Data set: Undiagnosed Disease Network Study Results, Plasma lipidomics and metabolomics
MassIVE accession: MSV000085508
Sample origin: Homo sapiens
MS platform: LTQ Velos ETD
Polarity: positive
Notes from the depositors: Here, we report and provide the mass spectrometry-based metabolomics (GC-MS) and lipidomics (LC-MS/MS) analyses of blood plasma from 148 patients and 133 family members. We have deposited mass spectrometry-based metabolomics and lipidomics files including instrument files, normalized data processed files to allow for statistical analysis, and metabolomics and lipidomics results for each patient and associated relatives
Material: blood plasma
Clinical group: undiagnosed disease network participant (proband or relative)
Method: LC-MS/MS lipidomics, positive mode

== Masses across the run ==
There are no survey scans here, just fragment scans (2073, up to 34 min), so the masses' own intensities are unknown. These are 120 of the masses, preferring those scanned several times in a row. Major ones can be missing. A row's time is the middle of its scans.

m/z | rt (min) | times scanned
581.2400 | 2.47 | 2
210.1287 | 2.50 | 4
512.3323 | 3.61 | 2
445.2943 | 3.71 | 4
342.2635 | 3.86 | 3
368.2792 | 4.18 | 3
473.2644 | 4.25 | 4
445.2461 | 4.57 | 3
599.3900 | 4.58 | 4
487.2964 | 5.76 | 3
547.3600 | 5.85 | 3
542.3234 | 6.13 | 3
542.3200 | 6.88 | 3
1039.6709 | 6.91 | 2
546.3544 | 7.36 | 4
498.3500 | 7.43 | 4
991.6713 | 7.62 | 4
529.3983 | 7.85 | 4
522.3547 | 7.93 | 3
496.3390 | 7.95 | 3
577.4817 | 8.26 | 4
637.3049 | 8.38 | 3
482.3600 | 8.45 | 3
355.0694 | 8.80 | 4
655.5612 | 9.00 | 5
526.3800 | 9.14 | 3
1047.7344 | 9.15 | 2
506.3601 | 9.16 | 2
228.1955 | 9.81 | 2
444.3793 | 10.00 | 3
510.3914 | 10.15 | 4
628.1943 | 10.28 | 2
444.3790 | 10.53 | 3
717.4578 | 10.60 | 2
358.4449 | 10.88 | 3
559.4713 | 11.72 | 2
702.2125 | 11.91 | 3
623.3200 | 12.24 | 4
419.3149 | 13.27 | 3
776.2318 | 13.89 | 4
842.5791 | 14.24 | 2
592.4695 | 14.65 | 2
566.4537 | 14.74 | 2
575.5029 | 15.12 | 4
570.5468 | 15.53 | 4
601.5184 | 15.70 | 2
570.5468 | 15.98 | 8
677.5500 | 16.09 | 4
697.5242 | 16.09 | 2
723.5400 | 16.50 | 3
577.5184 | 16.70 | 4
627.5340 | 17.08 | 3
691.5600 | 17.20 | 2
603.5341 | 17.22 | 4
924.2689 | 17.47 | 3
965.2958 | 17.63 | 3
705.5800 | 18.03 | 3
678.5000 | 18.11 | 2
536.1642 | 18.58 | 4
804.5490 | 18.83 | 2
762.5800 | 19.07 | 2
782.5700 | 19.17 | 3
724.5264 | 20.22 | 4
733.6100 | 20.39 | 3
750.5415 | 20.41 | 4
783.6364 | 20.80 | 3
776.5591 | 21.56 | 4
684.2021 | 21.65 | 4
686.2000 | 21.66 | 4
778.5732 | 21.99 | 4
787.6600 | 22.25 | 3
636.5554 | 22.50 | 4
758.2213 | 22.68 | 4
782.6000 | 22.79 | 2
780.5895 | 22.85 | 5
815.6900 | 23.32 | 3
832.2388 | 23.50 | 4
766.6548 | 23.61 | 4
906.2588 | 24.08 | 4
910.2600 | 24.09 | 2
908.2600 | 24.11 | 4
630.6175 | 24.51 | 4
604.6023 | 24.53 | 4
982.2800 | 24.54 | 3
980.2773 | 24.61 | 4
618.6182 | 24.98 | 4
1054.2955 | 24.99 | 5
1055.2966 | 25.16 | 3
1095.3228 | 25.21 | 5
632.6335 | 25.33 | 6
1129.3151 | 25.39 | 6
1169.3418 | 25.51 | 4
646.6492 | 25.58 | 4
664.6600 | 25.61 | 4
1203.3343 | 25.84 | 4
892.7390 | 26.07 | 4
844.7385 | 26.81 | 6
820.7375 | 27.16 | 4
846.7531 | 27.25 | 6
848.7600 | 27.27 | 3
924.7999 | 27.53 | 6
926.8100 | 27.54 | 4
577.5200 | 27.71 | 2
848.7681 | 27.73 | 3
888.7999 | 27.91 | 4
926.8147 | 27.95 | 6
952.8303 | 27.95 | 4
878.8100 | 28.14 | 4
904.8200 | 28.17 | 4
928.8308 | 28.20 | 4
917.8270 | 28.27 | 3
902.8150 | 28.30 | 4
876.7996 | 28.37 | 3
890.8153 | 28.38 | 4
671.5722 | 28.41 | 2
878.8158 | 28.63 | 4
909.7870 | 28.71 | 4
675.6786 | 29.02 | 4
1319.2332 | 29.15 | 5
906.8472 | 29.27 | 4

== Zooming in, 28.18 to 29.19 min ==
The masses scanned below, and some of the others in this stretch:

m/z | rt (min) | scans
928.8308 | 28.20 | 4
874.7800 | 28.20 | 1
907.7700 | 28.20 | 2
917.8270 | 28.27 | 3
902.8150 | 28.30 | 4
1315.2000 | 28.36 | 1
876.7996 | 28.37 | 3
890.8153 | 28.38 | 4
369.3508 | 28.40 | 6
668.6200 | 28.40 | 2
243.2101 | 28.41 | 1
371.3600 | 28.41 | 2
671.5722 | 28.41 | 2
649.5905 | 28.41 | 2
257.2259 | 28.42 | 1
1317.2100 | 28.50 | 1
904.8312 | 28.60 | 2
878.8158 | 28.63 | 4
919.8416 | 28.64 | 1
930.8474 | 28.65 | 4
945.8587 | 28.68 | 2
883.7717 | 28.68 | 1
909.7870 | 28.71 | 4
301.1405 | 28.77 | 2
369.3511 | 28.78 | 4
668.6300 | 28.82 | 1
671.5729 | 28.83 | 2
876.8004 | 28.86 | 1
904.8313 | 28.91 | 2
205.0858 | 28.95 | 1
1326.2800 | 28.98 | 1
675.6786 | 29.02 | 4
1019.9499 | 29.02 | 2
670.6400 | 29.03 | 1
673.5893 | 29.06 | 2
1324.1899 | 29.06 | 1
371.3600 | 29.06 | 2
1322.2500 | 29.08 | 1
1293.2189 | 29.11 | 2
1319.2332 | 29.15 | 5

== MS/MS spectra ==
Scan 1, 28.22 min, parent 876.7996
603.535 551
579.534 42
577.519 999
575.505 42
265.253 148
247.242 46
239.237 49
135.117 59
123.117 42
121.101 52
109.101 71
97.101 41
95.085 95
triacylglycerol; TG 52:2; C55H102O6; [M+NH4]+. Sum composition; the individual chains are not resolved.
Peaks:
  m/z 95.085 C7H11+
  m/z 97.101 C7H13+
  m/z 109.101 C8H13+
  m/z 121.101 C9H13+
  m/z 123.117 C9H15+
  m/z 135.117 C10H15+
  m/z 239.237 C16H31O+
  m/z 247.242 C18H31+
  m/z 265.253 C18H33O+
  m/z 575.505 C37H67O4+
  m/z 577.519 C37H69O4+
  m/z 579.534 C37H71O4+
  m/z 603.535 C39H71O4+

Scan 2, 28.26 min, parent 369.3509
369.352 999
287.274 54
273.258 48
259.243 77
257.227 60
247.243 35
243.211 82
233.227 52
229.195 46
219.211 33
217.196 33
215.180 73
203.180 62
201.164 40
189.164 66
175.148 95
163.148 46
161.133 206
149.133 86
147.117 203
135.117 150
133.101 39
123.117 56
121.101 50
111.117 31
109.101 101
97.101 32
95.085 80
Composition C27H45+; not identified further. Likely class: Steroids and steroid derivatives.
Peaks:
  m/z 95.085 C7H11+
  m/z 97.101 C7H13+
  m/z 109.101 C8H13+
  m/z 111.117 C8H15+
  m/z 121.101 C9H13+
  m/z 123.117 C9H15+
  m/z 133.101 C10H13+
  m/z 135.117 C10H15+
  m/z 147.117 C11H15+
  m/z 149.133 C11H17+
  m/z 161.133 C12H17+
  m/z 163.148 C12H19+
  m/z 175.148 C13H19+
  m/z 189.164 C14H21+
  m/z 201.164 C15H21+
  m/z 203.180 C15H23+
  m/z 215.180 C16H23+
  m/z 217.196 C16H25+
  m/z 219.211 C16H27+
  m/z 229.195 C17H25+
  m/z 233.227 C17H29+
  m/z 243.211 C18H27+
  m/z 247.243 C18H31+
  m/z 257.227 C19H29+
  m/z 259.243 C19H31+
  m/z 273.258 C20H33+ (C7H12 lost)
  m/z 287.274 C21H35+ (C6H10 lost)
  m/z 369.352 C27H45+ precursor

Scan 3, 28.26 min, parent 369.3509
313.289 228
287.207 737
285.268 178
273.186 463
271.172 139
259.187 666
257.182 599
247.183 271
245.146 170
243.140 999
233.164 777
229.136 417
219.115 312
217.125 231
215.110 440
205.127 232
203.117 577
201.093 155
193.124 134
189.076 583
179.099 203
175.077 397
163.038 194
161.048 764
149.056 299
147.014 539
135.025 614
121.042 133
Composition C27H45+; not identified further. This scan alone may not settle the call. Much of the strong signal is not assigned to this ion.

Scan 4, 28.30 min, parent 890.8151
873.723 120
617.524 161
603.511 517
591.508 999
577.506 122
Composition C56H108NO6+; not identified further. Much of the strong signal is not assigned to this ion.

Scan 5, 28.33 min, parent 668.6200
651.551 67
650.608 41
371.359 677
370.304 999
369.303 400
Ion formula probably C41H82NO5+. This scan alone may not settle the call.

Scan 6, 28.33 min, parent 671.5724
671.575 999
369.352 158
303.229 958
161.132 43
Tentatively the lipid CE 18:2 (C45H76O2, [M+Na]+).
Peaks:
  m/z 161.132 C12H17+
  m/z 303.229 C18H32NaO2+
  m/z 369.352 C27H45+
  m/z 671.575 C45H76NaO2+ precursor

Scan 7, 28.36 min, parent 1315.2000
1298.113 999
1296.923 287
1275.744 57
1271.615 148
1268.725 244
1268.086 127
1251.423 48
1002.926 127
Composition C90H156NO4+; not identified further. Another ion of the same compound would help confirm this. Much of the strong signal is not assigned to this ion.

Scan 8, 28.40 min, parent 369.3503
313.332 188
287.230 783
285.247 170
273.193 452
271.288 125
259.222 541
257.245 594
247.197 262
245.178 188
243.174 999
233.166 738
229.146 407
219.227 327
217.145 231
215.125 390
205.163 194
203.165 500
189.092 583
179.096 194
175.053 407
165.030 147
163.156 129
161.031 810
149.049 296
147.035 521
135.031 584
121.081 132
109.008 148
Composition C27H45+; not identified further. This scan alone may not settle the call. Much of the strong signal is not assigned to this ion.

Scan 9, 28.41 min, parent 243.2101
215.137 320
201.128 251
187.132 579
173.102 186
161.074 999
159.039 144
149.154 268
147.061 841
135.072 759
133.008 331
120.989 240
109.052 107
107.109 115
Composition C18H27+; not identified further. This scan alone may not settle the call. Much of the strong signal is not assigned to this ion.

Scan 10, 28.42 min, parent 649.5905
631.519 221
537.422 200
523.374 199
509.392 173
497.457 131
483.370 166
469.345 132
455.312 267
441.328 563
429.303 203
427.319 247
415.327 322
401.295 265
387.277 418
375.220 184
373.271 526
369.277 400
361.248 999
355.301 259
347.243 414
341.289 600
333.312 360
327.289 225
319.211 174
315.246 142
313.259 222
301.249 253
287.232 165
Elutes with scan 6, and the two masses fit one molecule, C45H76O2, as [M+Na]+ there and [M+H]+ here. So this ion is probably C45H77O2+.

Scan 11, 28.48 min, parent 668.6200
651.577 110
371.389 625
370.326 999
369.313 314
Ion formula probably C41H82NO5+. This scan alone may not settle the call. Much of the strong signal is not assigned to this ion.

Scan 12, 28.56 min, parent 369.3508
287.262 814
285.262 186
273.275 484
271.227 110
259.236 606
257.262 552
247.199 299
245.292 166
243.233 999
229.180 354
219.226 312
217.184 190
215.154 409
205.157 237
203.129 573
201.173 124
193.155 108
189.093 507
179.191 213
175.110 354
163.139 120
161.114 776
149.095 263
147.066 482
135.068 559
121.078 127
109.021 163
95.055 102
Composition C27H45+; not identified further. This scan alone may not settle the call. Much of the strong signal is not assigned to this ion.

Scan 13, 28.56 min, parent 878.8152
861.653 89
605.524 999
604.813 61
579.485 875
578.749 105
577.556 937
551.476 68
Ion formula probably C55H108NO6+.
Peaks:
  m/z 577.556 C38H73O3+
  m/z 579.485 C35H65NO5+•

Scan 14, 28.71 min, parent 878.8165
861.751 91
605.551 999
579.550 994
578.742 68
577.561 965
C55H108NO6+; most likely C55H104O6 as [M+NH4]+. No structure assigned.

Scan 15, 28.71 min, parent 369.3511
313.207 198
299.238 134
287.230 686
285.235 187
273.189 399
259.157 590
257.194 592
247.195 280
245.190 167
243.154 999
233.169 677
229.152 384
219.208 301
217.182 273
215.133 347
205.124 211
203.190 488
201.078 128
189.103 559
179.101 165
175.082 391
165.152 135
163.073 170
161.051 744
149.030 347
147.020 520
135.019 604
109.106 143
Composition C27H45+; not identified further. This scan alone may not settle the call. Much of the strong signal is not assigned to this ion.

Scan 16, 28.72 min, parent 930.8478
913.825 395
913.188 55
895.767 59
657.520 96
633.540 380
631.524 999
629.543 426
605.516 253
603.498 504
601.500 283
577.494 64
Composition C59H112NO6+; not identified further.

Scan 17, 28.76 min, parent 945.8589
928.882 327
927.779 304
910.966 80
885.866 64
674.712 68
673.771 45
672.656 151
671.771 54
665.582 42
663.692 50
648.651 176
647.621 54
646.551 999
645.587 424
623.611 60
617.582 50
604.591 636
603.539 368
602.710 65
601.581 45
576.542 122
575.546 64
Ion formula probably C59H113N2O6+. Another ion of the same compound would help confirm this.

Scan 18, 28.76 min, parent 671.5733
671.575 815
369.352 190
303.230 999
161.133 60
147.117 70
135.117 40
Tentatively the lipid CE 18:2 (C45H76O2, [M+Na]+).
Peaks:
  m/z 135.117 C10H15+
  m/z 147.117 C11H15+
  m/z 161.133 C12H17+
  m/z 303.230 C18H32NaO2+
  m/z 369.352 C27H45+
  m/z 671.575 C45H76NaO2+ precursor

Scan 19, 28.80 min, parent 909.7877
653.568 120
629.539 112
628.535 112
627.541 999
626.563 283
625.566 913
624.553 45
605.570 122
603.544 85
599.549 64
Composition C57H106NaO6+; not identified further. This scan alone may not settle the call.

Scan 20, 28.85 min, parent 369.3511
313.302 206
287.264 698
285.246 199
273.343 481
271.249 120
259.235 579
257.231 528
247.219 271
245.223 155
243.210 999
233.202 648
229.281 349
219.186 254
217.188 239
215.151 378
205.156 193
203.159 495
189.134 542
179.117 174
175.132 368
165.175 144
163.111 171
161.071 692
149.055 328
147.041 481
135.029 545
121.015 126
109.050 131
Ion formula probably C27H45+. Much of the strong signal is not assigned to this ion.

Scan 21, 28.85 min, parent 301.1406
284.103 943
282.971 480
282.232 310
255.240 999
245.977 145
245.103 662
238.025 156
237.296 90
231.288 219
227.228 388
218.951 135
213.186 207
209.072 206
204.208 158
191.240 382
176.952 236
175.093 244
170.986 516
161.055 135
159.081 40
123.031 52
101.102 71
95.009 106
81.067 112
Ion formula probably C16H22NaO4+. This scan alone may not settle the call. Much of the strong signal is not assigned to this ion.

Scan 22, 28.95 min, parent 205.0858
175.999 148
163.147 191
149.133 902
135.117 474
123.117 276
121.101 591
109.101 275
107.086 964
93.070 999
Composition C12H13O3+; not identified further.
Peaks:
  m/z 93.070 C7H9+
  m/z 107.086 C8H11+ (C4H2O3 lost)
  m/z 121.101 C9H13+ (C3O3 lost)

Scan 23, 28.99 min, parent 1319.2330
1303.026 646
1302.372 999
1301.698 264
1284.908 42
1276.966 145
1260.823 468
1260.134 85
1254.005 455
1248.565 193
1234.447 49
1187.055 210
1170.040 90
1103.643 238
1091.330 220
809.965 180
Ion formula probably C90H160NO4+. Another ion of the same compound would help confirm this. Much of the strong signal is not assigned to this ion.

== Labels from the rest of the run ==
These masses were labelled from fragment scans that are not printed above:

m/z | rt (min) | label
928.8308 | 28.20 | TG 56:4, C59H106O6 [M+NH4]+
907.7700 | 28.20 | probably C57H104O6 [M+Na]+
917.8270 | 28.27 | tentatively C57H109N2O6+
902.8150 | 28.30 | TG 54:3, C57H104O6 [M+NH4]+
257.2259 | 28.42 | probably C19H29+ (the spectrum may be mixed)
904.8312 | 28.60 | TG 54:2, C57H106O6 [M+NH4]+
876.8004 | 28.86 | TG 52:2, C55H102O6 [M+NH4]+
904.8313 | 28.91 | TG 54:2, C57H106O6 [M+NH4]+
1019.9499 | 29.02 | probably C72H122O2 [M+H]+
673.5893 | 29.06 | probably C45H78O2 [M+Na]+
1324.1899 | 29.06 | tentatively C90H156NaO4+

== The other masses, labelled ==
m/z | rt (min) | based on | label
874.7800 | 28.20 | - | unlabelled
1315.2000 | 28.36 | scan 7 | probably C90H156NO4+ (the spectrum may be mixed)
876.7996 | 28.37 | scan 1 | TG 52:2, C55H102O6 [M+NH4]+
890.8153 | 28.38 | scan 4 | probably C56H108NO6+ (the spectrum may be mixed)
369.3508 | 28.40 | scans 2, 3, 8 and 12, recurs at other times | C27H45+ (perhaps background, or a peak's tail)
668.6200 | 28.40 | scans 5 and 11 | tentatively C41H82NO5+
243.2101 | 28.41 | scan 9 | probably C18H27+ (the spectrum may be mixed)
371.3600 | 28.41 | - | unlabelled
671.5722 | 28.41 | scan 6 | tentatively CE 18:2, C45H76O2 [M+Na]+
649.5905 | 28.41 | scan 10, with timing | probably [M+H]+ of the molecule that gives 671.5722 (tentatively CE 18:2)
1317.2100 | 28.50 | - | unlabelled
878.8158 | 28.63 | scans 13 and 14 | probably C55H104O6 [M+NH4]+
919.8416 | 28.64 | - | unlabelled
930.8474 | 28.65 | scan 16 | probably C59H112NO6+
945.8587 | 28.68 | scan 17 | tentatively C59H113N2O6+
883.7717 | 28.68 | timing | probably [M+Na]+ of the molecule that gives 878.8158 (C55H104O6)
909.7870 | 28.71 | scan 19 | probably C57H106NaO6+
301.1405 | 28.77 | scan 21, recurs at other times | tentatively C16H22NaO4+ (the spectrum may be mixed) (perhaps background, or a peak's tail)
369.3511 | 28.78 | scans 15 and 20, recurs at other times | probably C27H45+ (the spectrum may be mixed) (perhaps background, or a peak's tail)
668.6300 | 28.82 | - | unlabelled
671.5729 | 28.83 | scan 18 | tentatively CE 18:2, C45H76O2 [M+Na]+
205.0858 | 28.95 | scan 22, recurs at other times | C12H13O3+ (perhaps background, or a peak's tail)
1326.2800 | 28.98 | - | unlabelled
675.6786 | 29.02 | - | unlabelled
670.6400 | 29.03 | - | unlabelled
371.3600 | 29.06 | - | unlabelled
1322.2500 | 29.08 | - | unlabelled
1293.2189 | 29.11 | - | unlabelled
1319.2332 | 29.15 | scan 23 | tentatively C90H160NO4+ (the spectrum may be mixed)

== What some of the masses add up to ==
- At 28.41 min, 2 masses probably come from one molecule, tentatively CE 18:2 (C45H76O2): 671.5722 [M+Na]+ and 649.5905 [M+H]+.
- At 28.63 min, 2 masses probably come from one molecule, C55H104O6: 878.8158 [M+NH4]+ and 883.7717 [M+Na]+.